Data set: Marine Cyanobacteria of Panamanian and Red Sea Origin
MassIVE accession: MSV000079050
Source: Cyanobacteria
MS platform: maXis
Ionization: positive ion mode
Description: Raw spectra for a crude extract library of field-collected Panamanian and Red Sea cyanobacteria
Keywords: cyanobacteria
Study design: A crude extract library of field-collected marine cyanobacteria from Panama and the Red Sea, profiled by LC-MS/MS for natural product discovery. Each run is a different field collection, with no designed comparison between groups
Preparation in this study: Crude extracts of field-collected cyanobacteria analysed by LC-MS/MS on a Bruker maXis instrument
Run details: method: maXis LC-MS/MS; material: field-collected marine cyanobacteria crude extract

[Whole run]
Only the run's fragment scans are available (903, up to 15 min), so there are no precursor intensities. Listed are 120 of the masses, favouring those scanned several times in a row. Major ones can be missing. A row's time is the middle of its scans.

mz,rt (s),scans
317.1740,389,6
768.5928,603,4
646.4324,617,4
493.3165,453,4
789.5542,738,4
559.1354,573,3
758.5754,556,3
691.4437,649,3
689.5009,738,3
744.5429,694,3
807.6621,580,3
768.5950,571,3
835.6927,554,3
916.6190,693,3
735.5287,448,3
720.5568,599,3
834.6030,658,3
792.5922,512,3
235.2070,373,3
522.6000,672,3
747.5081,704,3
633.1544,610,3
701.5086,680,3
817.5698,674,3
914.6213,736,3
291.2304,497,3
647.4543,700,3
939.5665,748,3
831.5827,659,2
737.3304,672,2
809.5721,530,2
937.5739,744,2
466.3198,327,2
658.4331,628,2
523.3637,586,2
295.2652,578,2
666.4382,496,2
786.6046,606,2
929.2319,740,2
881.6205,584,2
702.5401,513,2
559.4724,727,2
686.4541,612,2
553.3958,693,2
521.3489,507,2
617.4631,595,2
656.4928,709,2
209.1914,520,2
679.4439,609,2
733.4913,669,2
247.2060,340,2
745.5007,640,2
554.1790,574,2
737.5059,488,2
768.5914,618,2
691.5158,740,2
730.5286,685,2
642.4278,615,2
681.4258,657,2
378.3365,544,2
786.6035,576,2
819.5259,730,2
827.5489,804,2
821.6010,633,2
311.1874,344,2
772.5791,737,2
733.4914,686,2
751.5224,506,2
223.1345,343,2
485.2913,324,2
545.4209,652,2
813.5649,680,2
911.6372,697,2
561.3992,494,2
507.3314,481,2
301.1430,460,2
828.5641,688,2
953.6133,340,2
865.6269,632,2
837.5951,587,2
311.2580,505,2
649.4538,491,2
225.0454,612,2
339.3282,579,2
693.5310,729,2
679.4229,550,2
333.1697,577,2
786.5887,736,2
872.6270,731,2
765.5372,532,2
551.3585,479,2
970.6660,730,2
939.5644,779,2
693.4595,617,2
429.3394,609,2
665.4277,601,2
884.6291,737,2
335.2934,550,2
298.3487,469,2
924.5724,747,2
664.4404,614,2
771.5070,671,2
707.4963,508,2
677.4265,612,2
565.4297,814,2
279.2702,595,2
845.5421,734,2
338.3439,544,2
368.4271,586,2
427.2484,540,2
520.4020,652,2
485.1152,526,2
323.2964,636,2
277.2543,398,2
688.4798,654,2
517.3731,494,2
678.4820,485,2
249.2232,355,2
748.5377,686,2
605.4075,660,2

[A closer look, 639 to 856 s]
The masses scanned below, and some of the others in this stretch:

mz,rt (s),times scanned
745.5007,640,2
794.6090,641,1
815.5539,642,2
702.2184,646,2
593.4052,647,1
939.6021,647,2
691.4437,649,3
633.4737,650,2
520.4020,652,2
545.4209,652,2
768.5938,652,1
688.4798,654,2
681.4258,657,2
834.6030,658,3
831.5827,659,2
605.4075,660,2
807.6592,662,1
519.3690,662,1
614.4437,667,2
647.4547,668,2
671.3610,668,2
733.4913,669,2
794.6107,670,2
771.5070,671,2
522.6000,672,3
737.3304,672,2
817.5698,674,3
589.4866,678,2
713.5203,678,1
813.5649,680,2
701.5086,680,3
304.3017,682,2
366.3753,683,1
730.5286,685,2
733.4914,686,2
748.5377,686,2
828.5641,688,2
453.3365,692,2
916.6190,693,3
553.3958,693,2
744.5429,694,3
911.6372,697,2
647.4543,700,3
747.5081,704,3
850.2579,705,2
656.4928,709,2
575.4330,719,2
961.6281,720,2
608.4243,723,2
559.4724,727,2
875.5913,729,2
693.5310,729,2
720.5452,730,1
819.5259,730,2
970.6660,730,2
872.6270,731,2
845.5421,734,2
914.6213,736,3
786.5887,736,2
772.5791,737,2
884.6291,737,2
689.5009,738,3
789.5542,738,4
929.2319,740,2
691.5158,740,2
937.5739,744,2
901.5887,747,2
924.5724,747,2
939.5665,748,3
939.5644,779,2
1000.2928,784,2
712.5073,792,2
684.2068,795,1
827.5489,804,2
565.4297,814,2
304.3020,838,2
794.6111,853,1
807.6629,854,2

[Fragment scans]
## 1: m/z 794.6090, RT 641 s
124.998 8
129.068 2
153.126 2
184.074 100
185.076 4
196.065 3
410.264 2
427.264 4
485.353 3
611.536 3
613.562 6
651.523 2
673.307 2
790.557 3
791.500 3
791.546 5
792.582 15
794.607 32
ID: Likely the lipid PC O-38:5 (C46H84NO7P, [M+H]+).

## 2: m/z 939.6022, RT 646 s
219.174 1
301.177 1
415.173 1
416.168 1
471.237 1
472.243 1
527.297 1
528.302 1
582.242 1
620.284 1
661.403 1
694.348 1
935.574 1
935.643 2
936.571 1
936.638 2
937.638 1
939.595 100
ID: Best ion formula, uncertain: C56H84NaO10+. This ion alone may not settle the call.

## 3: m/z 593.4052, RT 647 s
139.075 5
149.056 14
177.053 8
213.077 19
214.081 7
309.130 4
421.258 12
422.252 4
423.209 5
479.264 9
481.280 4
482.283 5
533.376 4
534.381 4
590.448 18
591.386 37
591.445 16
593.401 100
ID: Best ion formula, uncertain: C32H58NaO8+.
Structure candidates for C32H58O8 [M+Na]+, most likely first: tris(2-ethylhexyl) 2-acetyloxypropane-1,2,3-tricarboxylate, CCCCC(CC)COC(=O)CC(CC(=O)OCC(CC)CCCC)(OC(C)=O)C(=O)OCC(CC)CCCC: 0.11; CC(=O)OC(CC(=O)OCCCCCC(C)C)(CC(=O)OCCCCCC(C)C)C(=O)OCCCCCC(C)C: 0.08; none of these: 0.81

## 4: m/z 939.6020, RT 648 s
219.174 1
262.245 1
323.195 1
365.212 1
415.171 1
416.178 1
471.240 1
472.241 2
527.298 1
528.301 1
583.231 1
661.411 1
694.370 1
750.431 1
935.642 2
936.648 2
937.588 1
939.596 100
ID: Best ion formula, uncertain: C56H84NaO10+. This ion alone may not settle the call.

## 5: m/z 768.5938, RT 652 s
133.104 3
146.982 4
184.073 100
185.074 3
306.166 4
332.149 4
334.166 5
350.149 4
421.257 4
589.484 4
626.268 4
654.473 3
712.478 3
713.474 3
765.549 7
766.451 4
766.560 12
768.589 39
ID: Best ion formula, uncertain: C44H83NO7P+. Likely class: Glycerophospholipids.

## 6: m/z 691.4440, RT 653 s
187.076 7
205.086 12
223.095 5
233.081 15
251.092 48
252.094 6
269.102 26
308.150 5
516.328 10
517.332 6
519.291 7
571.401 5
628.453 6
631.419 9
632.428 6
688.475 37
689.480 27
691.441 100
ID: Peaks explained: 519.291 C27H44NaO8+, 205.086 C12H13O3+, 187.076 C12H11O2+. Best ion formula, uncertain: C37H64NaO10+.

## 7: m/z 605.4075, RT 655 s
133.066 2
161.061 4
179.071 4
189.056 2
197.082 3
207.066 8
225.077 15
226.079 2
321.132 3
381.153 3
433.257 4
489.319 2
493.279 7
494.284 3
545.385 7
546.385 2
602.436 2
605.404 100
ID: Assigned product ions: 493.279 C25H42NaO8+, 225.077 C11H13O5+, 207.066 C11H11O4+. Best ion formula, uncertain: C33H58NaO8+.

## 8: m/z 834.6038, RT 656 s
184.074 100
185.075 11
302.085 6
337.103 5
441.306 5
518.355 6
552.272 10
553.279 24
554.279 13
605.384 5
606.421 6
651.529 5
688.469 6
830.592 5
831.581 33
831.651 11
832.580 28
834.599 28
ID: Likely formula C48H84NO8P ([M+H]+, ion C48H85NO8P+).

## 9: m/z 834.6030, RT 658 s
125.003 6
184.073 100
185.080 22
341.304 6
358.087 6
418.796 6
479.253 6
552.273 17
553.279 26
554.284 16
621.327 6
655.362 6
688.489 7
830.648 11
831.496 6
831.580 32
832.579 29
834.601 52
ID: Likely formula C48H84NO8P ([M+H]+, ion C48H85NO8P+). Likely class: Glycerophospholipids.

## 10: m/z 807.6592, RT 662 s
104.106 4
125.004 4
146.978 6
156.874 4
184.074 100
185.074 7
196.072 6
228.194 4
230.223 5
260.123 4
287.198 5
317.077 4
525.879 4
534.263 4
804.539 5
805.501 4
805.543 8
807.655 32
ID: Best ion formula, uncertain: C44H92N2O8P+.

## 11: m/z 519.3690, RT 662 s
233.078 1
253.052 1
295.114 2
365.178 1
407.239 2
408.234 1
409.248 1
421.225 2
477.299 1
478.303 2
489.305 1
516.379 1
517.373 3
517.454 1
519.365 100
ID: Best ion formula, uncertain: C29H52NaO6+. This ion alone may not settle the call.

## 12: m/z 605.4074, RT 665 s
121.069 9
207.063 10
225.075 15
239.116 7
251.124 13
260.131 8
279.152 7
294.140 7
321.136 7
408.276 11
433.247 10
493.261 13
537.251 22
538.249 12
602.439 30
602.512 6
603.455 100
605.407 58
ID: Best ion formula, uncertain: C33H58NaO8+. A better scan would help confirm this. Much of the strong signal is not assigned to this ion.

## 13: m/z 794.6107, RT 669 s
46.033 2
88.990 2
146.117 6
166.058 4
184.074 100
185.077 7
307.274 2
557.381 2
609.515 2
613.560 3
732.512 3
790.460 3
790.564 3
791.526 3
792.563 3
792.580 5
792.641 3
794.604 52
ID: Likely the lipid PC O-38:5 (C46H84NO7P, [M+H]+).

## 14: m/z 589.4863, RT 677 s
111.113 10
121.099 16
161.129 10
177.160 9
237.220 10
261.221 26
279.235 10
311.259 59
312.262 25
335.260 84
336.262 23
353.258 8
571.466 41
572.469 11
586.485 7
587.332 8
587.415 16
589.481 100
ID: Likely formula C37H64O5 ([M+H]+, ion C37H65O5+). Likely class: Glycerolipids.

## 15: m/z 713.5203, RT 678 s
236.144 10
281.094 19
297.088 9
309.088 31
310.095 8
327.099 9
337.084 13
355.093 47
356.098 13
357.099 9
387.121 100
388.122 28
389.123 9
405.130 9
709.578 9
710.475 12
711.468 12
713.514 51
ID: Best ion formula, uncertain: C40H73O10+. This ion alone may not settle the call.

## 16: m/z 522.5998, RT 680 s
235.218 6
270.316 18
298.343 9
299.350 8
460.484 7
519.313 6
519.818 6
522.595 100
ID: Best ion formula, uncertain: C36H76N+.

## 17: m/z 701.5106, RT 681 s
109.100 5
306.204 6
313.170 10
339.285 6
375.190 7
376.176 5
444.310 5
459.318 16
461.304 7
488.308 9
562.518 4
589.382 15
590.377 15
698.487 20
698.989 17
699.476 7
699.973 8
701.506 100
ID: Best ion formula, uncertain: C39H74O8P+.

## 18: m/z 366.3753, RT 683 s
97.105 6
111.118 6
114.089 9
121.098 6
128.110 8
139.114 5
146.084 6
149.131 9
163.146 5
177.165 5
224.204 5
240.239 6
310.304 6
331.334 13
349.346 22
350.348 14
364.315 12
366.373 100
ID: Assigned product ions: 349.346 C24H45O+, 331.334 C24H43+, 177.165 C13H21+, 149.131 C11H17+, 114.089 C6H12NO+, 111.118 C8H15+. Likely the lipid FA 24:1 amide (C24H47NO, [M+H]+).

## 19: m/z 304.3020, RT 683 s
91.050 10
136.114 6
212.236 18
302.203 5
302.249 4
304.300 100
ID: Best ion formula, uncertain: C21H38N+. Likely class: Benzene and substituted derivatives.

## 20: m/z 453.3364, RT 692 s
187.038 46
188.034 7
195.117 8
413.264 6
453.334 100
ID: Assigned product ions: 195.117 C15H15+, 187.038 C11H7O3+. Best ion formula, uncertain: C30H45O3+.

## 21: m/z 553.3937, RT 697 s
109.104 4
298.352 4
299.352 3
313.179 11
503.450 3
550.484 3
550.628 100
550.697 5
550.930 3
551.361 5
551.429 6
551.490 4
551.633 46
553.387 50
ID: Best ion formula, uncertain: C30H58NaO5S+. A better scan would help confirm this. Much of the strong signal is not assigned to this ion.

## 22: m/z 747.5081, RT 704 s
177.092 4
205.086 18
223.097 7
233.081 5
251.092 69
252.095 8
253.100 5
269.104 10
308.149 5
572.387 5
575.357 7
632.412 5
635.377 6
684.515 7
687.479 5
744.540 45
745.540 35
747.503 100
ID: Assigned product ions: 269.104 C13H17O6+, 251.092 C13H15O5+, 205.086 C12H13O3+. Best ion formula, uncertain: C41H72NaO10+.

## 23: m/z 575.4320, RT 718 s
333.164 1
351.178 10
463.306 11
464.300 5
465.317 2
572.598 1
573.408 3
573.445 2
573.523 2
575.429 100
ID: Likely formula C33H60O6 ([M+Na]+, ion C33H60NaO6+). A better scan would help confirm this.
Structure candidates for C33H60O6 [M+Na]+, most likely first: tris(2-ethylhexyl) cyclohexane-1,2,4-tricarboxylate, CCCCC(CC)COC(=O)C1CCC(C(=O)OCC(CC)CCCC)C(C(=O)OCC(CC)CCCC)C1: 0.22; tris(2-ethylhexyl) cyclohexane-1,3,5-tricarboxylate, CCCCC(CC)COC(=O)C1CC(C(=O)OCC(CC)CCCC)CC(C(=O)OCC(CC)CCCC)C1: 0.07; tris(2-ethylhexyl) cyclohexane-1,2,3-tricarboxylate, CCCCC(CC)COC(=O)C1CCCC(C(=O)OCC(CC)CCCC)C1C(=O)OCC(CC)CCCC: 0.03; none of these: 0.68

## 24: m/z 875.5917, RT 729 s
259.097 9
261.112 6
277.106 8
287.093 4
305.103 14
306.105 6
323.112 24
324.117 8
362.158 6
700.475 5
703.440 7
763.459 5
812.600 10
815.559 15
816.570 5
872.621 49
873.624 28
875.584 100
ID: Best ion formula, uncertain: C48H84NaO12+.

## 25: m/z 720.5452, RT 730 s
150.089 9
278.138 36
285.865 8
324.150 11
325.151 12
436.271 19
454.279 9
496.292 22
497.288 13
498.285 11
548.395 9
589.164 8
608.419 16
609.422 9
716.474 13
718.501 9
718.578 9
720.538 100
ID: Best ion formula, uncertain: C39H77NO8P+. The selected precursor is its M+2 isotope peak.

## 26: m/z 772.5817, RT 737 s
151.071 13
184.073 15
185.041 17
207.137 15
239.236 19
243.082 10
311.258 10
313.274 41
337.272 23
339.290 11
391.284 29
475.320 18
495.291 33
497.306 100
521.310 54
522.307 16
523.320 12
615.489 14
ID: Fragment formulas: 391.284 C24H39O4+, 337.272 C21H37O3+, 313.274 C19H37O3+. Best ion formula, uncertain: C43H83NO8P+.

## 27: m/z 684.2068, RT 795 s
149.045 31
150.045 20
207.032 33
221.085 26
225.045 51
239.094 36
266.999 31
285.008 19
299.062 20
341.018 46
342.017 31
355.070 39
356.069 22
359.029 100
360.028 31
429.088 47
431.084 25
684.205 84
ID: Likely siloxane background ion.

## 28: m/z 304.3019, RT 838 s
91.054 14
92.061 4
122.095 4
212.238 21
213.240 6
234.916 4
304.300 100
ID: Likely Benzododecinium, CCCCCCCCCCCC[N+](C)(C)Cc1ccccc1 or a close isomer (C21H38N, [M]+). Likely class: Benzene and substituted derivatives.

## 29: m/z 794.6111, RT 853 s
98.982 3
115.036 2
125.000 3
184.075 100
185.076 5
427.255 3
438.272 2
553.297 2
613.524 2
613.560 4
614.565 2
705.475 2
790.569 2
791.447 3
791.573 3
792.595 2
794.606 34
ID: Likely formula C46H84NO7P ([M+H]+, ion C46H85NO7P+). Likely class: Glycerophospholipids.

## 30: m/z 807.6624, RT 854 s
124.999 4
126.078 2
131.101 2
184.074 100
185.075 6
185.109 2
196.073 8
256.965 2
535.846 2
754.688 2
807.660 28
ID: The ion is C44H92N2O8P+. Likely class: Glycerophospholipids.

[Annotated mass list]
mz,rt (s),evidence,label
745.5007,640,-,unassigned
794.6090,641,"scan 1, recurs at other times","likely PC O-38:5, C46H84NO7P [M+H]+ (perhaps background, or a peak's tail)"
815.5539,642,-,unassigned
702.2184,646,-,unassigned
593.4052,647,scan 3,tentatively C32H58NaO8+
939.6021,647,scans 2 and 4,tentatively C56H84NaO10+
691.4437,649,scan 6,tentatively C37H64NaO10+
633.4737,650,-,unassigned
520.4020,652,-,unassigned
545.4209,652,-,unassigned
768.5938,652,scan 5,tentatively C44H83NO7P+
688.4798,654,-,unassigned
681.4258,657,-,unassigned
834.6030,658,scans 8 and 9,probably C48H84NO8P [M+H]+
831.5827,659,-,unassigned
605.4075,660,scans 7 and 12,tentatively C33H58NaO8+
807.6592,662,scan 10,tentatively C44H92N2O8P+
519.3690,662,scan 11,tentatively C29H52NaO6+
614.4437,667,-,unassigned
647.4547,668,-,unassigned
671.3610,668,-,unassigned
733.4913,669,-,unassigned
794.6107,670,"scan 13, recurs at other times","likely PC O-38:5, C46H84NO7P [M+H]+ (perhaps background, or a peak's tail)"
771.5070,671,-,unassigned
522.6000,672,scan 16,tentatively C36H76N+
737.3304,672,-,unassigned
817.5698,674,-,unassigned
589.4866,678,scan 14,probably C37H64O5 [M+H]+
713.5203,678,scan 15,tentatively C40H73O10+
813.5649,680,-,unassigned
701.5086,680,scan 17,tentatively C39H74O8P+
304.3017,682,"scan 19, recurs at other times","tentatively C21H38N+ (perhaps background, or a peak's tail)"
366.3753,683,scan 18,"likely FA 24:1 amide, C24H47NO [M+H]+, usually a lab contaminant"
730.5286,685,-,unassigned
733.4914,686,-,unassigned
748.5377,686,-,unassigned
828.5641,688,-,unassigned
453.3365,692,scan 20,tentatively C30H45O3+
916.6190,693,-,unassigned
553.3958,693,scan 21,tentatively C30H58NaO5S+ (the spectrum may be mixed)
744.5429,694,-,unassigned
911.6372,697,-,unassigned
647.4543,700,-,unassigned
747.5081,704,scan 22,tentatively C41H72NaO10+
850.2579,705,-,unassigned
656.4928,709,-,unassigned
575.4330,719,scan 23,probably C33H60O6 [M+Na]+
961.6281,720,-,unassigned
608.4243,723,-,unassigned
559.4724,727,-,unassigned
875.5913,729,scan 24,tentatively C48H84NaO12+
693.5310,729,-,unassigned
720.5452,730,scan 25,perhaps an isotope peak of C39H77NO8P+
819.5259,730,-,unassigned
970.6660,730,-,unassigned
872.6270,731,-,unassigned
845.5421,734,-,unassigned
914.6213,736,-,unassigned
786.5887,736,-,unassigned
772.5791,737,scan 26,tentatively C43H83NO8P+
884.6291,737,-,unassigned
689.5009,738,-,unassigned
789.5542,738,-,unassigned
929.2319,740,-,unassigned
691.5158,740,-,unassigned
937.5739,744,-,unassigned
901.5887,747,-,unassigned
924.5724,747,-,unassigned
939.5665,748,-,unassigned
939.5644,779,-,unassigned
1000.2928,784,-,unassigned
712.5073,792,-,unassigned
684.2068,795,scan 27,probably a siloxane background ion
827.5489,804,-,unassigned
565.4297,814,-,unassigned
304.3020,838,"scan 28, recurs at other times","likely Benzododecinium or an isomer, C21H38N [M]+, usually a lab contaminant (perhaps background, or a peak's tail)"
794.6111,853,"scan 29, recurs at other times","probably C46H84NO7P [M+H]+ (perhaps background, or a peak's tail)"
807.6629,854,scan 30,C44H92N2O8P+